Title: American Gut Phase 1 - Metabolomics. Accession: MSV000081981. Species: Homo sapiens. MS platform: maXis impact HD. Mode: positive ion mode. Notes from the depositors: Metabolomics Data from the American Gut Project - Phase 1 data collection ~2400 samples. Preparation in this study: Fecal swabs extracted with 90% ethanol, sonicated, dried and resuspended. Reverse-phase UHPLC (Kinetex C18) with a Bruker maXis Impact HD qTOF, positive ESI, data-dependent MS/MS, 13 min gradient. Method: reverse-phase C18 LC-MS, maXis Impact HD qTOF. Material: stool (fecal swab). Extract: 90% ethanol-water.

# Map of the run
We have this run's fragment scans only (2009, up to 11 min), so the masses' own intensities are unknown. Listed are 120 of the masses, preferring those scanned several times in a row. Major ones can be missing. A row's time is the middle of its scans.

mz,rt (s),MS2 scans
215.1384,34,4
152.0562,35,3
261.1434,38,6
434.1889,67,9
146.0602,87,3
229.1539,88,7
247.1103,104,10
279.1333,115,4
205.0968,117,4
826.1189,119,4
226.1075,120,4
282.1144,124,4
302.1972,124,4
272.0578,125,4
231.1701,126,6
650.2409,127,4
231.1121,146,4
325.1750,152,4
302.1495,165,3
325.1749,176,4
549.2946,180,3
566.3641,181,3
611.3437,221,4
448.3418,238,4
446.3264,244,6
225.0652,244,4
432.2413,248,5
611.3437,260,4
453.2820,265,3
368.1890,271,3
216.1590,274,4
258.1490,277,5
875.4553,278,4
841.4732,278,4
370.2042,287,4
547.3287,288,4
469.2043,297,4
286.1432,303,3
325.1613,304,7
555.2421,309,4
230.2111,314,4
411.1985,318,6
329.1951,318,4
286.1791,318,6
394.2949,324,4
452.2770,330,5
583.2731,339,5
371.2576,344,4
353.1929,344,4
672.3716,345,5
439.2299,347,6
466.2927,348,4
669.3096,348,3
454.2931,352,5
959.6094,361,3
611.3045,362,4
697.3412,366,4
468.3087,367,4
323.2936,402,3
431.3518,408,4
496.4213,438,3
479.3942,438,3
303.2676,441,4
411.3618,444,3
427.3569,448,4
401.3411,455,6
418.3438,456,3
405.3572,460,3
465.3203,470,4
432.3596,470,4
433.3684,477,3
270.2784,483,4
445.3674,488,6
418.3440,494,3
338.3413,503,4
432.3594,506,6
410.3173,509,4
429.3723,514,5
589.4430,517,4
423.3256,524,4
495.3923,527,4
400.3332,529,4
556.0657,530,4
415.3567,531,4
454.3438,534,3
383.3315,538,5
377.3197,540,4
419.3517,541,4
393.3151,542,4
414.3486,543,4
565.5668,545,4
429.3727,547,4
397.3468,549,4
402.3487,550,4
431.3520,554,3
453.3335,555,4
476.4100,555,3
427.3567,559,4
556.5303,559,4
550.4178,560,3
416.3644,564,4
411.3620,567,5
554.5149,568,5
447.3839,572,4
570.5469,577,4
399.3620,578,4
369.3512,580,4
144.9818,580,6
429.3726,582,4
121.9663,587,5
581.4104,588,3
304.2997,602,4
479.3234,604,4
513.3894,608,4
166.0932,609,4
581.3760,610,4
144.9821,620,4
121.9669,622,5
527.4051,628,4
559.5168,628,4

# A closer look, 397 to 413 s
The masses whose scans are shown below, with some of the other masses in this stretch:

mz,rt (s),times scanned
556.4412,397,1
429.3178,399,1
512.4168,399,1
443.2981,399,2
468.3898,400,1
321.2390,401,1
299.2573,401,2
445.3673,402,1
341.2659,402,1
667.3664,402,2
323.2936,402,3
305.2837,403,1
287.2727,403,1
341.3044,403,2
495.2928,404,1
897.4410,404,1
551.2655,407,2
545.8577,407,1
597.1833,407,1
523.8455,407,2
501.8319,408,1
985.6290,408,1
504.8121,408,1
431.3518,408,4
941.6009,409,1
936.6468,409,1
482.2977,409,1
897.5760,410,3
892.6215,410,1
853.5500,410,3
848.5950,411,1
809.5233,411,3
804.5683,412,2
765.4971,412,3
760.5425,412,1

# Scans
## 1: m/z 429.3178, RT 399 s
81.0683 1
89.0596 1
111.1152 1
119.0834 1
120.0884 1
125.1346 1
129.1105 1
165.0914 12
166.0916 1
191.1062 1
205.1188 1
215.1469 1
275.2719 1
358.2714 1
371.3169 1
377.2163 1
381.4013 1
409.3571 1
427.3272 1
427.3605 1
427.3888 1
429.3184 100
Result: [M+Na]+ of C22H46O6; a weak lead is Laureth-5, CCCCCCCCCCCCOCCOCCOCCOCCOCCO or something close to it. Another ion of the same compound would help confirm this. Estimated probability 0.55.
Peaks:
  m/z 165.0914 C10H13O2+
  m/z 371.3169 C22H43O4+
  m/z 429.3184 C22H46NaO6+ precursor

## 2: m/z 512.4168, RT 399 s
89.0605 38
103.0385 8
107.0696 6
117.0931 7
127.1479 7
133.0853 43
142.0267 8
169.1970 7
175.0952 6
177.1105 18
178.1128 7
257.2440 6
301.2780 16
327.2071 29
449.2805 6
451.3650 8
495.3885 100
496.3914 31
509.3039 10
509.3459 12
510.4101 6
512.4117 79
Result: By mass alone: 127.1479 C9H19+, 103.0385 C4H7O3+.

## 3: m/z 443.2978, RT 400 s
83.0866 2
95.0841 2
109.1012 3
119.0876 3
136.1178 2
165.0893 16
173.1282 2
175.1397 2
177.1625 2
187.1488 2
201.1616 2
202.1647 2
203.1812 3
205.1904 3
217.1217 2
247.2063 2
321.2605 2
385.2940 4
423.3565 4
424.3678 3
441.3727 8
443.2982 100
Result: By mass alone: 173.1282 C8H17N2O2+, 109.1012 C8H13+.

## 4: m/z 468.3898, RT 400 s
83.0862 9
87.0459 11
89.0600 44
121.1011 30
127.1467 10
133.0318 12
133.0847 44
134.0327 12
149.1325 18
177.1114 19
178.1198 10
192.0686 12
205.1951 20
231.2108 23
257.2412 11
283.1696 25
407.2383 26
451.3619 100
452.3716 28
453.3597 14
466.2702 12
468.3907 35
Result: Best ion formula, uncertain: C24H54NO7+. This scan alone may not settle the call. Estimated probability 0.72.
Peaks:
  m/z 83.0862 C6H11+
  m/z 121.1011 C9H13+
  m/z 149.1325 C11H17+
  m/z 205.1951 C15H25+
  m/z 231.2108 C17H27+
  m/z 451.3619 C24H51O7+ (loss of NH3)
  m/z 468.3907 C24H54NO7+ precursor
Candidates for C24H50O7 [M+NH4]+, with the chance of each:
  Hexaethylene glycol monododecyl ether, CCCCCCCCCCCCOCCOCCOCCOCCOCCOCCO 0.28
  not listed 0.72

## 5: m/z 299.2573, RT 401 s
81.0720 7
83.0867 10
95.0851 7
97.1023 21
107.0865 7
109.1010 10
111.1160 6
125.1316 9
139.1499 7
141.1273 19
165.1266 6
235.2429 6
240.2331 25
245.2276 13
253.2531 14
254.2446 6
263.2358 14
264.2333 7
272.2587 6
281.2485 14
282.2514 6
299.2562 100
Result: Losses from the precursor: H2O to 281.2485, 2 H2O to 263.2358, CH2O2 to 253.2531, CH2O2 + H2O to 235.2429. By mass alone: 141.1273 C9H17O+, 109.1010 C8H13+, 95.0851 C7H11+.

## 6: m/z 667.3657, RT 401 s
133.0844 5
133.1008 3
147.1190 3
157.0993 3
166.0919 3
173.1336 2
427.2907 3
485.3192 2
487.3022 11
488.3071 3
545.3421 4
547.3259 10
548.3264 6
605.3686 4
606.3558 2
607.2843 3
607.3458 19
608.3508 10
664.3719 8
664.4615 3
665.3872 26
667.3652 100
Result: Losses from the precursor: C2H4O2 to 607.3458, C6H12O6 to 487.3022. By mass alone: 133.1008 C10H13+.

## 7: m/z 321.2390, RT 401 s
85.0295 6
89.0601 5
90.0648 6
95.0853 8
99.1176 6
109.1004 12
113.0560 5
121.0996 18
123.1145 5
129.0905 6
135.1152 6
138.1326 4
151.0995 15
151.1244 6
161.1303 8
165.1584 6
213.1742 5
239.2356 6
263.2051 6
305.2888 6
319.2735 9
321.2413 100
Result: Likely formula C18H34O3 ([M+Na]+, ion C18H34NaO3+).

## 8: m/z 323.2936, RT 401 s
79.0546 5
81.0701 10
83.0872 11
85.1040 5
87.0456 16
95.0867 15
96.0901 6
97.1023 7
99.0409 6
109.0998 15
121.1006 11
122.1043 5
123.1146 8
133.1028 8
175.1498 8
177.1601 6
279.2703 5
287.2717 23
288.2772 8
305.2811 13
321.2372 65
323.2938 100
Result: Ion formula C21H39O2+; adduct and structure open. This scan alone may not settle the call.

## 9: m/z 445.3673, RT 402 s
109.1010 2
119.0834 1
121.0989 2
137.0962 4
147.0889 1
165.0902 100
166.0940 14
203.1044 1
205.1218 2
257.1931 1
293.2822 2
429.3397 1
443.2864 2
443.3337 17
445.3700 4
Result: Likely formula C29H48O3 ([M+H]+, ion C29H49O3+). This scan alone may not settle the call. Estimated probability 0.78.
Peaks:
  m/z 165.0902 C10H13O2+
  m/z 445.3700 C29H49O3+ precursor
Candidates for C29H48O3 [M+H]+, with the chance of each:
  Cc1c(C)c2c(c(C)c1O)CCC(C)(CCCC(C)CCCC(C)CCCC(C)C=O)O2 (in silico) 0.07
  Cc1c(C)c2c(c(C)c1O)CC(=O)C(C)(CCCC(C)CCCC(C)CCCC(C)C)O2 0.04
  Cc1c(C)c2c(c(C)c1O)CCC(C)(CCCC(C)CCCC(C)CCCC1(C)CO1)O2 (in silico) 0.03
  not listed 0.86

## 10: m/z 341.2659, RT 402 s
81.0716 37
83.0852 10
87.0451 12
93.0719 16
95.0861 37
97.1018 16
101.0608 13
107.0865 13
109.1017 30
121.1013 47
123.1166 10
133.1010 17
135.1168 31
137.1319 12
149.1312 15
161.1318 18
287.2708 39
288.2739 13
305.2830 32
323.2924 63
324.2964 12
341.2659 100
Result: Likely formula C18H38O4 ([M+Na]+, ion C18H38NaO4+). Another ion of the same compound would help confirm this. Estimated probability 0.82.
Peaks:
  m/z 83.0852 C6H11+
  m/z 87.0451 C4H7O2+
  m/z 95.0861 C7H11+
  m/z 97.1018 C7H13+
  m/z 107.0865 C8H11+
  m/z 109.1017 C8H13+
  m/z 121.1013 C9H13+
  m/z 123.1166 C9H15+
  m/z 133.1010 C10H13+
  m/z 135.1168 C10H15+
  m/z 137.1319 C10H17+
  m/z 161.1318 C12H17+
  m/z 341.2659 C18H38NaO4+ precursor

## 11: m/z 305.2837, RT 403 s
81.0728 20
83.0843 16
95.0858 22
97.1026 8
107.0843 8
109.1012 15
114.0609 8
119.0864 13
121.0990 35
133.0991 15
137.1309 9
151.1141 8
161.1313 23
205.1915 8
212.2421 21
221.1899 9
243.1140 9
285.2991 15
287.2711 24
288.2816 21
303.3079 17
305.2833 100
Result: Ion formula C21H37O+; adduct and structure open.

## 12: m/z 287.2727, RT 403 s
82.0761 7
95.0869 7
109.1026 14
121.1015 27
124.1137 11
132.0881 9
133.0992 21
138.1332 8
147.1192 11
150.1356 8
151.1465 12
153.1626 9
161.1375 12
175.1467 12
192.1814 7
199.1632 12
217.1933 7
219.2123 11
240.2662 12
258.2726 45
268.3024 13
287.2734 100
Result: Ion formula C21H35+; adduct and structure open. This scan alone may not settle the call.

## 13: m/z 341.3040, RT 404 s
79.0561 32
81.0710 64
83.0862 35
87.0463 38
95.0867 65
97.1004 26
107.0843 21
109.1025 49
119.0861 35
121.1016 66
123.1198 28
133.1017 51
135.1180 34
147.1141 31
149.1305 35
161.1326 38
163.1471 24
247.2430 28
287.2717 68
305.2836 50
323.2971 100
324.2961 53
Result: Ion formula C21H41O3+; adduct and structure open. This scan alone may not settle the call.

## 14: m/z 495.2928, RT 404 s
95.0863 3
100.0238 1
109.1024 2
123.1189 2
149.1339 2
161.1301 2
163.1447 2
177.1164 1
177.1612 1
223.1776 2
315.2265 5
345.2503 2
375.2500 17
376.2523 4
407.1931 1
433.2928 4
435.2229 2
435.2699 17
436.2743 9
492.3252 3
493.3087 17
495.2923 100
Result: Ion formula C25H44NaO8+; adduct and structure open. This scan alone may not settle the call.

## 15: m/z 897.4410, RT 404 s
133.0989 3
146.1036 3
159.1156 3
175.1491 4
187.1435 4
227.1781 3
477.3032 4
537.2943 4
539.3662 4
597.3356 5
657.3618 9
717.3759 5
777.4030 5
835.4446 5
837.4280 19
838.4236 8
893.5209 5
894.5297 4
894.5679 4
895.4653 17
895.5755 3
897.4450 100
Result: Best ion formula, uncertain: C50H66NaO13+. This scan alone may not settle the call.

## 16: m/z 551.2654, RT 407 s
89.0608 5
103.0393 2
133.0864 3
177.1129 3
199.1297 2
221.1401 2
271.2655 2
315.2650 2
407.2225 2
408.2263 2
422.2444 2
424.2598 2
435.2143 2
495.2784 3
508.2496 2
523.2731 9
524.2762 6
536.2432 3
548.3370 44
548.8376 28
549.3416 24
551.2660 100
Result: Losses from the precursor: CO to 523.2731. By mass alone: 133.0864 C6H13O3+.

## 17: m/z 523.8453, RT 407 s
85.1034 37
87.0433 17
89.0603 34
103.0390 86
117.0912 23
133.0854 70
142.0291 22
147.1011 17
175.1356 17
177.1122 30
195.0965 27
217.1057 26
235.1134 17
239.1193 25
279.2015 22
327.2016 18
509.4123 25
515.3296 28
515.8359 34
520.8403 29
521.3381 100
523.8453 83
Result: By mass alone: 117.0912 C6H13O2+, 103.0390 C4H7O3+, 89.0603 C4H9O2+.

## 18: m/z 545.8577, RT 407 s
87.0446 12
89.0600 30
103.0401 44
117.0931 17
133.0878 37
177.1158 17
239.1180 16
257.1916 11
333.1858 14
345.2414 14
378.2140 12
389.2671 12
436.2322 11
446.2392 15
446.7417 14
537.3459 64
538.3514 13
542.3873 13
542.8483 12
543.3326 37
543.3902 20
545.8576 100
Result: By mass alone: 89.0600 C4H9O2+, 87.0446 C4H7O2+.

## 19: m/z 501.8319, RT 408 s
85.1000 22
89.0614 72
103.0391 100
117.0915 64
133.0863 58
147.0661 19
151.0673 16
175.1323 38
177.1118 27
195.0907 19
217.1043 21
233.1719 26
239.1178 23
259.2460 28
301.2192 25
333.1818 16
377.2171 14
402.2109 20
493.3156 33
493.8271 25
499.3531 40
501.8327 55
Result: By mass alone: 133.0863 C6H13O3+, 117.0915 C6H13O2+, 103.0391 C4H7O3+.

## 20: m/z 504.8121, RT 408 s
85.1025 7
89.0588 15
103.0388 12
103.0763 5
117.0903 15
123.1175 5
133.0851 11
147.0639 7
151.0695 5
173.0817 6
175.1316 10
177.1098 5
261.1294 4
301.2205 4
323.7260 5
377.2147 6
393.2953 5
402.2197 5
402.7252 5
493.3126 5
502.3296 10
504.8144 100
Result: By mass alone: 123.1175 C9H15+, 103.0388 C4H7O3+.

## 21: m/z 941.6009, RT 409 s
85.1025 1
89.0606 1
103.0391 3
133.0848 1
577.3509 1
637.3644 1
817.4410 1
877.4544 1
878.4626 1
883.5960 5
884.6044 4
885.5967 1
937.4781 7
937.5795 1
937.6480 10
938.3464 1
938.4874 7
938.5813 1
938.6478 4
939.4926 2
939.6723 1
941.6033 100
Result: By mass alone: 103.0391 C4H7O3+.

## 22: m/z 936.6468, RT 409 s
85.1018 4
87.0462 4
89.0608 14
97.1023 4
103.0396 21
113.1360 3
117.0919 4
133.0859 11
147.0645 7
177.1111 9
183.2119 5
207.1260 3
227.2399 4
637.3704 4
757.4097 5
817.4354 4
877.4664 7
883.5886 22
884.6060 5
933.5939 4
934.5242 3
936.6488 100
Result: By mass alone: 133.0859 C6H13O3+, 103.0396 C4H7O3+, 85.1018 C6H13+.

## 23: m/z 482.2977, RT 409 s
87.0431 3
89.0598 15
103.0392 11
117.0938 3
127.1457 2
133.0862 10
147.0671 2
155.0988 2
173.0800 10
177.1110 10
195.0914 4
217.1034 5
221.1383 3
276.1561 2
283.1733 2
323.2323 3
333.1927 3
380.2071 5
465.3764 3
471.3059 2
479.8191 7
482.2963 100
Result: By mass alone: 133.0862 C6H13O3+, 103.0392 C4H7O3+, 89.0598 C4H9O2+.

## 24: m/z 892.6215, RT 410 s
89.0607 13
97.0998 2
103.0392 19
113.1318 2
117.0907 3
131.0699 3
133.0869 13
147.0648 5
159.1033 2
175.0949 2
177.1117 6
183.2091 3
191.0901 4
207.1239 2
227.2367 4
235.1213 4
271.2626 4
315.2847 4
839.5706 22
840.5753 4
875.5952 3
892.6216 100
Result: Losses from the precursor: NH3 to 875.5952. By mass alone: 103.0392 C4H7O3+.

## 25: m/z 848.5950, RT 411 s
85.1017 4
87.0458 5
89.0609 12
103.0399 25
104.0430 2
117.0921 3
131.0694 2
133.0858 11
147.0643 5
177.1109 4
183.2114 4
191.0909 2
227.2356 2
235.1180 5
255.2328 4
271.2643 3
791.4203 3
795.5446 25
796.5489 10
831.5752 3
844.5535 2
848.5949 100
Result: By mass alone: 133.0858 C6H13O3+, 85.1017 C6H13+.

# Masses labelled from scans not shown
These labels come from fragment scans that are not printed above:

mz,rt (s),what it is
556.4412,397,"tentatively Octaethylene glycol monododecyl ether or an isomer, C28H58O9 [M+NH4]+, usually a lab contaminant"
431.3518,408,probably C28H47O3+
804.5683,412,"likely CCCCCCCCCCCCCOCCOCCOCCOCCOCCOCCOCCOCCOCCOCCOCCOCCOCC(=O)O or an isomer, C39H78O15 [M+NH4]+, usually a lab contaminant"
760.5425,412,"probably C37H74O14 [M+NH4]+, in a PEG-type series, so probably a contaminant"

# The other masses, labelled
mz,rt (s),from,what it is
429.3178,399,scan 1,"tentatively Laureth-5 or an isomer, C22H46O6 [M+Na]+, usually a lab contaminant"
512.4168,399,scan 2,not assigned
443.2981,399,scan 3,not assigned
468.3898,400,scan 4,tentatively C24H54NO7+
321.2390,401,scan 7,probably C18H34O3 [M+Na]+
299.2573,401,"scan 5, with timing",probably [M+H]+ of the molecule that gives 321.2390 (C18H34O3)
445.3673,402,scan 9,probably C29H48O3 [M+H]+
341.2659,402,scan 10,probably C18H38O4 [M+Na]+
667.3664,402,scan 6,not assigned
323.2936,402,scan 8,probably C21H39O2+
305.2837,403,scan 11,probably C21H37O+
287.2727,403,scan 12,probably C21H35+
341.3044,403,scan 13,probably C21H41O3+
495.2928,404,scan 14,probably C25H44NaO8+
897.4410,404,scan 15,tentatively C50H66NaO13+
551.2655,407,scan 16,not assigned
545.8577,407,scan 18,not assigned
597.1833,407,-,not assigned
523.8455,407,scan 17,not assigned
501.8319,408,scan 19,not assigned
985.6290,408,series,"probably a PEG-type polymer or detergent, one of a series 44.026 Da apart in neutral mass"
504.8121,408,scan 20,not assigned
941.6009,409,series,"probably a PEG-type polymer or detergent, one of a series 44.026 Da apart in neutral mass"
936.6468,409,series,"probably a PEG-type polymer or detergent, one of a series 44.026 Da apart in neutral mass"
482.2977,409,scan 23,not assigned
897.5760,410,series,"probably a PEG-type polymer or detergent, one of a series 44.026 Da apart in neutral mass"
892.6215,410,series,"probably a PEG-type polymer or detergent, one of a series 44.026 Da apart in neutral mass"
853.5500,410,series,"probably a PEG-type polymer or detergent, one of a series 44.026 Da apart in neutral mass"
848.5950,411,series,"probably a PEG-type polymer or detergent, one of a series 44.026 Da apart in neutral mass"
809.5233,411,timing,"probably [M+Na]+ of the molecule that gives 804.5683 (C39H78O15), usually a lab contaminant"
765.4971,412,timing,"probably [M+Na]+ of the molecule that gives 760.5425 (C37H74O14), in a PEG-type series, so probably a contaminant"

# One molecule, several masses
- At 401 s, 2 masses probably come from one molecule, C18H34O3: 321.2390 [M+Na]+ and 299.2573 [M+H]+.
- At 412 s, 2 masses probably come from one molecule, likely CCCCCCCCCCCCCOCCOCCOCCOCCOCCOCCOCCOCCOCCOCCOCCOCCOCC(=O)O or an isomer (C39H78O15), usually a lab contaminant: 804.5683 [M+NH4]+ and 809.5233 [M+Na]+.
- At 412 s, 2 masses probably come from one molecule, C37H74O14, in a PEG-type series, so probably a contaminant: 760.5425 [M+NH4]+ and 765.4971 [M+Na]+.